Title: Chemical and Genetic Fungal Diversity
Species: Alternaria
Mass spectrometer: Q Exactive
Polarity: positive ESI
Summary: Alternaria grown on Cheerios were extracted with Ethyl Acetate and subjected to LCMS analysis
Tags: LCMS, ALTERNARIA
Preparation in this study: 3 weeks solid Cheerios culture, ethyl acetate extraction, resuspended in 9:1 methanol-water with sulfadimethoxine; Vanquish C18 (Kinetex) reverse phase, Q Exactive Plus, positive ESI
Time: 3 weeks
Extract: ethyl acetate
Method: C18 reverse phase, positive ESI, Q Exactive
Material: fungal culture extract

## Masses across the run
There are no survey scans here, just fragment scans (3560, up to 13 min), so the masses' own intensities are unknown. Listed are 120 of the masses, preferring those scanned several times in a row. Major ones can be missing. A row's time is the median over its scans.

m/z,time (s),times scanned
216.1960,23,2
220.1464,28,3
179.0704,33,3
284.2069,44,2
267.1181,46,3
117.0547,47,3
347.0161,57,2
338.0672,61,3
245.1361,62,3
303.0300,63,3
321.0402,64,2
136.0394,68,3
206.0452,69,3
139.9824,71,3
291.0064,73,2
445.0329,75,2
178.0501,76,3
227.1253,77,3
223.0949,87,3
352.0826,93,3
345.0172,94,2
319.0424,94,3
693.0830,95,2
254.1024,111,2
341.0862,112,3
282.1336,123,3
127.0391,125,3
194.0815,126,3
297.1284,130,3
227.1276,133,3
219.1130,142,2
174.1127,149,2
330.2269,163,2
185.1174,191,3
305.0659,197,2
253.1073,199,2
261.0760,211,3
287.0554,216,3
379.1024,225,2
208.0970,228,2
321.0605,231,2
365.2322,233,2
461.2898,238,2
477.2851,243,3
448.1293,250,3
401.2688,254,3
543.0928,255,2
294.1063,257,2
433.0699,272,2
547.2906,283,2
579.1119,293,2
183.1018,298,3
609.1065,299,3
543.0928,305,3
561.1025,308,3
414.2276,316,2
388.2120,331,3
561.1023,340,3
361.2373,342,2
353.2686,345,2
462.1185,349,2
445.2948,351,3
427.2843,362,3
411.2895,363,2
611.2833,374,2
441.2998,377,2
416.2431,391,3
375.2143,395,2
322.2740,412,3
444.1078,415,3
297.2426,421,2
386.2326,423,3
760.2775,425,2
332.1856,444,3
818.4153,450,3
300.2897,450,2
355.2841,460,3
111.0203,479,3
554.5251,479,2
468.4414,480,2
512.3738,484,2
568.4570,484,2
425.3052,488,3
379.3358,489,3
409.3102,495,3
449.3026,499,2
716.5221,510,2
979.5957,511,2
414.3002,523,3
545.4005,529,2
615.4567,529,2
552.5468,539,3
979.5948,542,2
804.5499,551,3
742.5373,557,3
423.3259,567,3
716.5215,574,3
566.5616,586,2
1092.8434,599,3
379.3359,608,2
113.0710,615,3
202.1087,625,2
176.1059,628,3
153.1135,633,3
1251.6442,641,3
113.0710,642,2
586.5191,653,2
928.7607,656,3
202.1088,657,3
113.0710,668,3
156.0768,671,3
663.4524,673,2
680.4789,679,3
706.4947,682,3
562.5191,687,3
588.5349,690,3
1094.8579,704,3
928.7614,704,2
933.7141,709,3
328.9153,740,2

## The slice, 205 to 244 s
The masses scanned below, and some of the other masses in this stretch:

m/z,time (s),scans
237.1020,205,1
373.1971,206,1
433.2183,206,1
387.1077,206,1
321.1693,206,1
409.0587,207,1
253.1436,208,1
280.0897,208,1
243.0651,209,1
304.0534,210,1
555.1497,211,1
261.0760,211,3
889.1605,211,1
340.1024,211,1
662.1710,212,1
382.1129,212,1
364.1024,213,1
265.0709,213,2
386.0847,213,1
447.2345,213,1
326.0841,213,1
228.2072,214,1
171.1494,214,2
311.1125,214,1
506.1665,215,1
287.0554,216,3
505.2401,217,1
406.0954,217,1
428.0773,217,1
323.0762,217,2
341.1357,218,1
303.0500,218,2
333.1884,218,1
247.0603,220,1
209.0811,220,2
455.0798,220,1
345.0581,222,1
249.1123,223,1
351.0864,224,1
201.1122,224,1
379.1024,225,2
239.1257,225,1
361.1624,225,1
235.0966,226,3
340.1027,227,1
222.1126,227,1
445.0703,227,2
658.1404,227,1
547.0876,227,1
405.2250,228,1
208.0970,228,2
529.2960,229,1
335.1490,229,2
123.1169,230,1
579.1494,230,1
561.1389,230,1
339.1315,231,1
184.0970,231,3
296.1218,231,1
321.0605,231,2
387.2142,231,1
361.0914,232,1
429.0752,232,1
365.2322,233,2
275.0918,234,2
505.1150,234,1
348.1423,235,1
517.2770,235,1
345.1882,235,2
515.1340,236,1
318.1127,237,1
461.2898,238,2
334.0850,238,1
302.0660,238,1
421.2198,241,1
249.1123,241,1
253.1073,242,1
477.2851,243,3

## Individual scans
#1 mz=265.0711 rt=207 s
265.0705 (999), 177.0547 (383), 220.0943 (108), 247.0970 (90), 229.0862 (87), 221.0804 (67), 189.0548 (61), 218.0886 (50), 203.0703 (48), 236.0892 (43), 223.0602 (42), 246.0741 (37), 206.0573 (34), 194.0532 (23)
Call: Mass differences fit C2H2O to 223.0602, CO2 to 221.0804. Tentative composition C13H13O6+. Confidence 0.83.

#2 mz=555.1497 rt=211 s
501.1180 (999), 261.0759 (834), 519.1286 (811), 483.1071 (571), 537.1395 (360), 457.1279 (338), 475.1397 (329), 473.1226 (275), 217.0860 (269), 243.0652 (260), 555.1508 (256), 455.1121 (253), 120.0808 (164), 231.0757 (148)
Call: Best formula C22H19FN10O7 as [M+H]+; not identified further.

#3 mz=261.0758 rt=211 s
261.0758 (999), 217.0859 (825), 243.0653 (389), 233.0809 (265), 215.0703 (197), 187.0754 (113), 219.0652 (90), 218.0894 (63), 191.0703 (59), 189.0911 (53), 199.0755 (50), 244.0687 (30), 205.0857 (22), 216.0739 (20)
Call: Ion formula C14H13O5+; adduct and structure open. Confidence 1.00.

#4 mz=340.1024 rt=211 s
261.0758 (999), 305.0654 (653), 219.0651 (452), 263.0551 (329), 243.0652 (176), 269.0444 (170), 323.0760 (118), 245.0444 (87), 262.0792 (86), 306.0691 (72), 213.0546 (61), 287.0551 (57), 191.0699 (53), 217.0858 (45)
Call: Ion formula C15H18NO8+; adduct and structure open. Confidence 1.00.

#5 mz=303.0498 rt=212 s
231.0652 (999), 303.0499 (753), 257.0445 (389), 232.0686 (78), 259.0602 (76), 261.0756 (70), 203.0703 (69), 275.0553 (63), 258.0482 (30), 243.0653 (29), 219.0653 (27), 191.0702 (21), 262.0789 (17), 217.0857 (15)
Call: Ion formula C15H11O7+; adduct and structure open. Confidence 1.00.

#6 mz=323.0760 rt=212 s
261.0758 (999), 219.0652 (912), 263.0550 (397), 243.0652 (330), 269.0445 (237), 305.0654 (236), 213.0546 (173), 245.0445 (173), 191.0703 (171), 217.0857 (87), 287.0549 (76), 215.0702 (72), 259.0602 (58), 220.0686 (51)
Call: Ion formula C15H15O8+; adduct and structure open. Confidence 1.00.

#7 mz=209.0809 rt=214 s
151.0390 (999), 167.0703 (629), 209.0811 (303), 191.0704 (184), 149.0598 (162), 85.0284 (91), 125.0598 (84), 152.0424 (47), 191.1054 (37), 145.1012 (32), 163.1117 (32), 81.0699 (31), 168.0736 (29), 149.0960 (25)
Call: Ion formula C11H13O4+; adduct and structure open. Confidence 1.00.

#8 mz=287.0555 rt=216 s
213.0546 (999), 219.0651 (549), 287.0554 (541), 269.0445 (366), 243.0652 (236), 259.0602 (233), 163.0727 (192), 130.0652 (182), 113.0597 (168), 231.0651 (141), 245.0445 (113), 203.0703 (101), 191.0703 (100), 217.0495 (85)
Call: Ion formula C15H11O6+; adduct and structure open. Confidence 1.00.

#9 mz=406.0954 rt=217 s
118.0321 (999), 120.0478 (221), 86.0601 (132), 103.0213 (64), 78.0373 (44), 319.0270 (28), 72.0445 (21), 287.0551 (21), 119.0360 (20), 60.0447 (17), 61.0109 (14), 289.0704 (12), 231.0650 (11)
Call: Tentative composition C19H20NO7S+. Confidence 0.68.

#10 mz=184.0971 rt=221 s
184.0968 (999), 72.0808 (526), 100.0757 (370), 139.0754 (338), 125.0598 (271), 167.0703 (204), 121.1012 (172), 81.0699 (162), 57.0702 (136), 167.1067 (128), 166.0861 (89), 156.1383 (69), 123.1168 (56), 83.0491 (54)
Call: Ion formula C9H14NO3+; adduct and structure open. Confidence 1.00.

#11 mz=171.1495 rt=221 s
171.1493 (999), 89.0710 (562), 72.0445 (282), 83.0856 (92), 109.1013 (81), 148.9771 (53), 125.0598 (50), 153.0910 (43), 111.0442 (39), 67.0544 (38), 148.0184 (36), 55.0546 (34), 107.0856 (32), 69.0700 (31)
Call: Tentatively 3-Cyclohexyl-1,1-dimethylurea, CN(C)C(=O)NC1CCCCC1 (C9H18N2O, [M+H]+). Confidence 0.60.
Chance of each structure for C9H18N2O [M+H]+:
- 3-Cyclohexyl-1,1-dimethylurea, CN(C)C(=O)NC1CCCCC1, p=60%
- something else, p=40%

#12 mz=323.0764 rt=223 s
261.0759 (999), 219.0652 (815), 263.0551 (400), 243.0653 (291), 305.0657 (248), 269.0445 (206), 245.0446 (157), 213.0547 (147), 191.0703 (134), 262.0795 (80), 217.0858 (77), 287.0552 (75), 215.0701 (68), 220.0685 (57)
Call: Likely formula C15H14O8 ([M+H]+, ion C15H15O8+). Confidence 0.99.
Chance of each structure for C15H14O8 [M+H]+:
- COc1cc(O)c(C(=O)O)c(C2=CC(=O)OC2(C)CC(=O)O)c1, p=32%
- COc1cc(O)c2c(c1)C1(CC(=O)O)OC(=O)CC1(C)OC2=O, p=8%
- COc1cc(O)c2c(c1)C(=CC(=O)O)C(C)(CC(=O)O)OC2=O, p=6%
- something else, p=54%

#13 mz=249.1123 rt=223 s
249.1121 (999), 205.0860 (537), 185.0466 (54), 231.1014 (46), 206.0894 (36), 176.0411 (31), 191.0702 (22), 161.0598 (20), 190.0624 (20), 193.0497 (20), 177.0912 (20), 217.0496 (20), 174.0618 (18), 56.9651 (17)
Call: Likely formula C14H16O4 ([M+H]+, ion C14H17O4+). Confidence 0.94.

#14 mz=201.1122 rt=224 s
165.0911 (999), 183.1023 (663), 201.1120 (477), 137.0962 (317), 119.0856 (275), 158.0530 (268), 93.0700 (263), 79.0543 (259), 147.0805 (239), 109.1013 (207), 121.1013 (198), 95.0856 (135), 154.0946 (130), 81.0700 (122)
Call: Ion formula C10H17O4+; adduct and structure open. Confidence 1.00.

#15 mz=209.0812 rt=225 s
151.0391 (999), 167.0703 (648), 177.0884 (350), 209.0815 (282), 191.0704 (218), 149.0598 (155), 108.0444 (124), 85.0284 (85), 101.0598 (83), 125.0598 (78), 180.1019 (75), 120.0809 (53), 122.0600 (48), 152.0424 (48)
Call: Likely formula C11H12O4 ([M+H]+, ion C11H13O4+). Confidence 0.92.
Chance of each structure for C11H12O4 [M+H]+:
- Cc1cc(O)cc2c1C(=O)CC(C)(O)O2 (in silico), p=8%
- 1-(2,4-dihydroxy-6-methylphenyl)butane-1,3-dione, CC(=O)CC(=O)c1c(C)cc(O)cc1O, p=7%
- 2,5-dihydroxy-2,8-dimethyl-3H-chromen-4-one, Cc1ccc(O)c2c1OC(C)(O)CC2=O, p=3%
- 2,5-dihydroxy-2,6-dimethyl-3H-chromen-4-one, Cc1ccc2c(c1O)C(=O)CC(C)(O)O2, p=3%
- something else, p=79%

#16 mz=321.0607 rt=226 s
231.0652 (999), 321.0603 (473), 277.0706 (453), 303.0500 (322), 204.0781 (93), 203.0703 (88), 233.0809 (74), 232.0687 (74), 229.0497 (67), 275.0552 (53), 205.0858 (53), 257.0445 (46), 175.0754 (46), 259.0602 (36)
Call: Ion formula C15H13O8+; adduct and structure open. Confidence 1.00.

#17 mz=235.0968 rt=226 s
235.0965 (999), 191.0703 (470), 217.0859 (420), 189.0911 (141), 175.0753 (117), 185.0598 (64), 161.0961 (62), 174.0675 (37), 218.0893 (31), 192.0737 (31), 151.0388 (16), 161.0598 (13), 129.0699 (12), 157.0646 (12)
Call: Likely formula C13H14O4 ([M+H]+, ion C13H15O4+). Confidence 0.82.

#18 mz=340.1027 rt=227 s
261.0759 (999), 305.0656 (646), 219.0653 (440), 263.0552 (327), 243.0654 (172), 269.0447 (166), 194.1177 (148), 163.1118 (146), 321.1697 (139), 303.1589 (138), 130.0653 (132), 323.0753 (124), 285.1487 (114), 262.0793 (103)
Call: Likely formula C15H14O8 ([M+NH4]+, ion C15H18NO8+). Confidence 0.93.

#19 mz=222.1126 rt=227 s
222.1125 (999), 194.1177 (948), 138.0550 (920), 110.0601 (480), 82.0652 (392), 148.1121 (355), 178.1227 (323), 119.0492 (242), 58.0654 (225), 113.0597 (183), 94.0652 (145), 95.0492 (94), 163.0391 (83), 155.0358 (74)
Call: Ion formula C12H16NO3+; adduct and structure open. Confidence 0.99.

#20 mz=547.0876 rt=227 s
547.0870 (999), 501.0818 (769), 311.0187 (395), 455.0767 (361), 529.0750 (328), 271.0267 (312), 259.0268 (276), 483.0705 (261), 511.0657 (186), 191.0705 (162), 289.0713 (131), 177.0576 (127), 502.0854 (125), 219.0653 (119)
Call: Mass differences fit 2 H2O to 511.0657, CH2O2 to 501.0818, CH2O2 + H2O to 483.0705. Likely formula C28H18O12 ([M+H]+, ion C28H19O12+). Confidence 0.78.

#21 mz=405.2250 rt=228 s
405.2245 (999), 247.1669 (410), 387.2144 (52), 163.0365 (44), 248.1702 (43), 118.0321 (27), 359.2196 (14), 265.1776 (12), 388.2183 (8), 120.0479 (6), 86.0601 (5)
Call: Mass differences fit H2O to 387.2144. Likely formula C21H34O6 ([M+Na]+, ion C21H34NaO6+). Confidence 0.89. Likely class: Prenol lipids.
Chance of each structure for C21H34O6 [M+Na]+:
- BCA 6, CC(CCC(O)C(C)(C)O)C1=CCC(C)(O)C1CC1=C(O)C(O)CCC1=O, p=10%
- Bicycloalternarene B, CC(=CCCC(C)(O)C1CC2=C(CCC(O)C2=O)O1)CCC(O)C(C)(C)O, p=5%
- Bicycloalternarene A, CC(C)=CCCC(C)(O)C(O)CCC(C)(O)C1CC2=C(CCC(O)C2=O)O1, p=4%
- something else, p=81%

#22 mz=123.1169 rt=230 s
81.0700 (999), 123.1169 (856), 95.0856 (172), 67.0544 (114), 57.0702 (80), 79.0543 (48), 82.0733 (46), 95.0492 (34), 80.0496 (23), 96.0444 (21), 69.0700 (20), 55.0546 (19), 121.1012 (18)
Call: Ion formula C9H15+; adduct and structure open. Confidence 1.00.

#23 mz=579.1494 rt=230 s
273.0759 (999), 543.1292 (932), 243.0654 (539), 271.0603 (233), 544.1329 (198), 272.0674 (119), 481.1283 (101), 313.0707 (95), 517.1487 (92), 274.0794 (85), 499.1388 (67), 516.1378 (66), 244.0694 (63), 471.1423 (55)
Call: Likely formula C30H26O12 ([M+H]+, ion C30H27O12+). Confidence 0.99.
Chance of each structure for C30H26O12 [M+H]+:
- COc1cc(O)c(C(=O)O)c(-c2c(C)cc(O)c(O)c2-c2c(O)c(O)cc(C)c2-c2cc(OC)cc(O)c2C(=O)O)c1, p=13%
- something else, p=87%

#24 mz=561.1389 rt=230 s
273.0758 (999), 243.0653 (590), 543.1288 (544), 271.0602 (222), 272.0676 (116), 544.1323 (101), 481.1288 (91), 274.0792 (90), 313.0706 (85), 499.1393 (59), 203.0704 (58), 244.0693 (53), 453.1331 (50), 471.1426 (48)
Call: Comes out with scan 23, and the two masses fit one molecule, C30H26O12, as [M+H]+ there and [M+H-H2O]+ here. That would make the ion C30H25O11+.

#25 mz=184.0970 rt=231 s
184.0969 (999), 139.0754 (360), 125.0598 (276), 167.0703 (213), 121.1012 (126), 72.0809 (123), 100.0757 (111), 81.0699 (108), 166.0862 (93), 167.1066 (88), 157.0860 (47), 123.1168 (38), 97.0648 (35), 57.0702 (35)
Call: Likely formula C9H13NO3 ([M+H]+, ion C9H14NO3+). Confidence 0.89.
Chance of each structure for C9H13NO3 [M+H]+:
- 3-Aipta, CC(=O)C1=C(O)C(C(C)C)NC1=O, p=15%
- something else, p=85%

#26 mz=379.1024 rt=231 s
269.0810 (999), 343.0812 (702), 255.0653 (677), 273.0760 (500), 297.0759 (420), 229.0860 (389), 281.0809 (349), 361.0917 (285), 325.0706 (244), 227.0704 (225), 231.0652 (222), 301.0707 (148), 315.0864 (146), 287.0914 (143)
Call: Likely formula C18H18O9 ([M+H]+, ion C18H19O9+). Confidence 0.99.
Chance of each structure for C18H18O9 [M+H]+:
- Alternatain C, COc1cc(O)c2c(c1)C1=CC3OC(O)(C(=O)O)CC3(O)CC1(C)OC2=O, p=38%
- something else, p=62%

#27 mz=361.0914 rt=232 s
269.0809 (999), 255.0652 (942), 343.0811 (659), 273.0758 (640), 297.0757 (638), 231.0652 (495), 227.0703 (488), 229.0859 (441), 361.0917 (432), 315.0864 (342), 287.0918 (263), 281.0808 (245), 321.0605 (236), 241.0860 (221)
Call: Ion formula C18H17O8+; adduct and structure open. Confidence 1.00.

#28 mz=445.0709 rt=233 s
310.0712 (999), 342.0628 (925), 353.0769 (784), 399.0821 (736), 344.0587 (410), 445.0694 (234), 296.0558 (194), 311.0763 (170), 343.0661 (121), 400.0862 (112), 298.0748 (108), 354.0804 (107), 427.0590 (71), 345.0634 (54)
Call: Ranked ion formulas (unconfirmed): C20H17N2O8S+, score 0.11. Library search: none.

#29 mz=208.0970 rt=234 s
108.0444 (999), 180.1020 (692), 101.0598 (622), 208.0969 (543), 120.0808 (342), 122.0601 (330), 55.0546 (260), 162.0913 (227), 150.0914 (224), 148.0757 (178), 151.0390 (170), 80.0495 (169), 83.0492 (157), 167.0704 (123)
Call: Ion formula C11H14NO3+; adduct and structure open. Confidence 0.99.
Chance of each structure:
- 5-[2-formyl-5-(hydroxymethyl)pyrrol-1-yl]pentanoic acid, O=Cc1ccc(CO)n1CCCCC(=O)O as [M+H-H2O]+ (in silico), p=6%
- CC(C)C1C(=O)OCc2ccc(C=O)n21 as [M+H]+, p=6%
- CC(CC(=O)O)Cn1c(C=O)ccc1CO as [M+H-H2O]+ (in silico), p=3%
- something else, p=85%

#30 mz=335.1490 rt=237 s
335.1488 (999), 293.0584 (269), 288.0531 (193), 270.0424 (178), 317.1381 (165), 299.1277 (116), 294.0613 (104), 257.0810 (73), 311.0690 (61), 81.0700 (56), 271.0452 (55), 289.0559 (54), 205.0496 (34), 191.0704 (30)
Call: Mass differences fit H2O to 317.1381, 2 H2O to 299.1277. Likely formula C18H22O6 ([M+H]+, ion C18H23O6+).

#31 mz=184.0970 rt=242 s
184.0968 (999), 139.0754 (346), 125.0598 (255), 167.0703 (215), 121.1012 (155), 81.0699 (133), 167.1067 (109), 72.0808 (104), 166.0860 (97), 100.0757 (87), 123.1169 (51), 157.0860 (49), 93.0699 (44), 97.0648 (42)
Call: Ion formula C9H14NO3+; adduct and structure open. Confidence 1.00.

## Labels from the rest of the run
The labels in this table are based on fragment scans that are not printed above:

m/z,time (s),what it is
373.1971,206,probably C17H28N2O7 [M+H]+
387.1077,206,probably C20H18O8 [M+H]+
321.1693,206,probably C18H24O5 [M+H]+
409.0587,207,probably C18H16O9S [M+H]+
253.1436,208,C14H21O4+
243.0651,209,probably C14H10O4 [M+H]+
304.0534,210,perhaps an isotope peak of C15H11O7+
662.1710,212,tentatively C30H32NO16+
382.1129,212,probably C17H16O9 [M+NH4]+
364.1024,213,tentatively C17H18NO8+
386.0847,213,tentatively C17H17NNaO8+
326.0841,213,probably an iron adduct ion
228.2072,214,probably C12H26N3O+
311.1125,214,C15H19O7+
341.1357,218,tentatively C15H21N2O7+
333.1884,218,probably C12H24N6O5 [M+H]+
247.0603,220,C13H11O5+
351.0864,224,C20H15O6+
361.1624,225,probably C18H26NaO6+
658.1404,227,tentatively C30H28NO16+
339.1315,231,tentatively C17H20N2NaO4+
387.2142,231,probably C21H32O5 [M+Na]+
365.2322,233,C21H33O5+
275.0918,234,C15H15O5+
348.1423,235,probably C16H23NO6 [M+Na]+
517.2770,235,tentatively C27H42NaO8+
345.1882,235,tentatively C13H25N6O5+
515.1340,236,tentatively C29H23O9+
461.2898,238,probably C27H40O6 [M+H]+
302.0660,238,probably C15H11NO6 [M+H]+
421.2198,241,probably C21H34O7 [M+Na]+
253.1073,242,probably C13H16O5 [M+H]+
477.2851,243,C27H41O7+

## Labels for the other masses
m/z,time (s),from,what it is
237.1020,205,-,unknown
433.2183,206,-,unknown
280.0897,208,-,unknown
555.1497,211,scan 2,probably C22H19FN10O7 [M+H]+
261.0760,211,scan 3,C14H13O5+
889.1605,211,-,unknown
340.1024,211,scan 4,C15H18NO8+
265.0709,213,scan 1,tentatively C13H13O6+
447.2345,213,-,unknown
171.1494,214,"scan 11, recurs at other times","tentatively 3-Cyclohexyl-1,1-dimethylurea, C9H18N2O [M+H]+ (perhaps background, or a peak's tail)"
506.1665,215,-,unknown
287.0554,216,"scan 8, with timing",probably [M+H-2H2O]+ of the molecule that gives 323.0762 (C15H14O8)
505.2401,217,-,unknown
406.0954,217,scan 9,tentatively C19H20NO7S+
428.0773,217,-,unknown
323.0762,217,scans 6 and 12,probably C15H14O8 [M+H]+
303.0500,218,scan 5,C15H11O7+
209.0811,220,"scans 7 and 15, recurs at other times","probably C11H12O4 [M+H]+ (perhaps background, or a peak's tail)"
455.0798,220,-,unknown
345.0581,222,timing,probably [M+Na]+ of the molecule that gives 323.0762 (C15H14O8)
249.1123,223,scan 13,probably C14H16O4 [M+H]+
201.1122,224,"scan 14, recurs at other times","C10H17O4+ (perhaps background, or a peak's tail)"
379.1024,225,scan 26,probably C18H18O9 [M+H]+
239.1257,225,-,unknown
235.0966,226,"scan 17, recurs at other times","probably C13H14O4 [M+H]+ (perhaps background, or a peak's tail)"
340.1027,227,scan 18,probably C15H14O8 [M+NH4]+
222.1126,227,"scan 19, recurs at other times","C12H16NO3+ (perhaps background, or a peak's tail)"
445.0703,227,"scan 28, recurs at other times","unknown (perhaps background, or a peak's tail)"
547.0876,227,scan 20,probably C28H18O12 [M+H]+
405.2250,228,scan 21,probably C21H34O6 [M+Na]+
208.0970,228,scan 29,C11H14NO3+
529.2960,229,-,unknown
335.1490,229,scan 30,probably C18H22O6 [M+H]+
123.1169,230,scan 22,C9H15+
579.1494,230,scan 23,probably C30H26O12 [M+H]+
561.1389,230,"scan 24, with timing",probably [M+H-H2O]+ of the molecule that gives 579.1494 (C30H26O12)
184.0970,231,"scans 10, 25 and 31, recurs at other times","probably C9H13NO3 [M+H]+ (perhaps background, or a peak's tail)"
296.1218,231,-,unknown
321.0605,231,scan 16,C15H13O8+
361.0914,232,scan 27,C18H17O8+
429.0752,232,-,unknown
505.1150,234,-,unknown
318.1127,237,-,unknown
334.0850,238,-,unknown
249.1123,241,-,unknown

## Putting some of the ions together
- At 217 s, 3 masses probably come from one molecule, C15H14O8: 323.0762 [M+H]+, 345.0581 [M+Na]+ and 287.0554 [M+H-2H2O]+.
- At 230 s, 2 masses probably come from one molecule, C30H26O12: 579.1494 [M+H]+ and 561.1389 [M+H-H2O]+.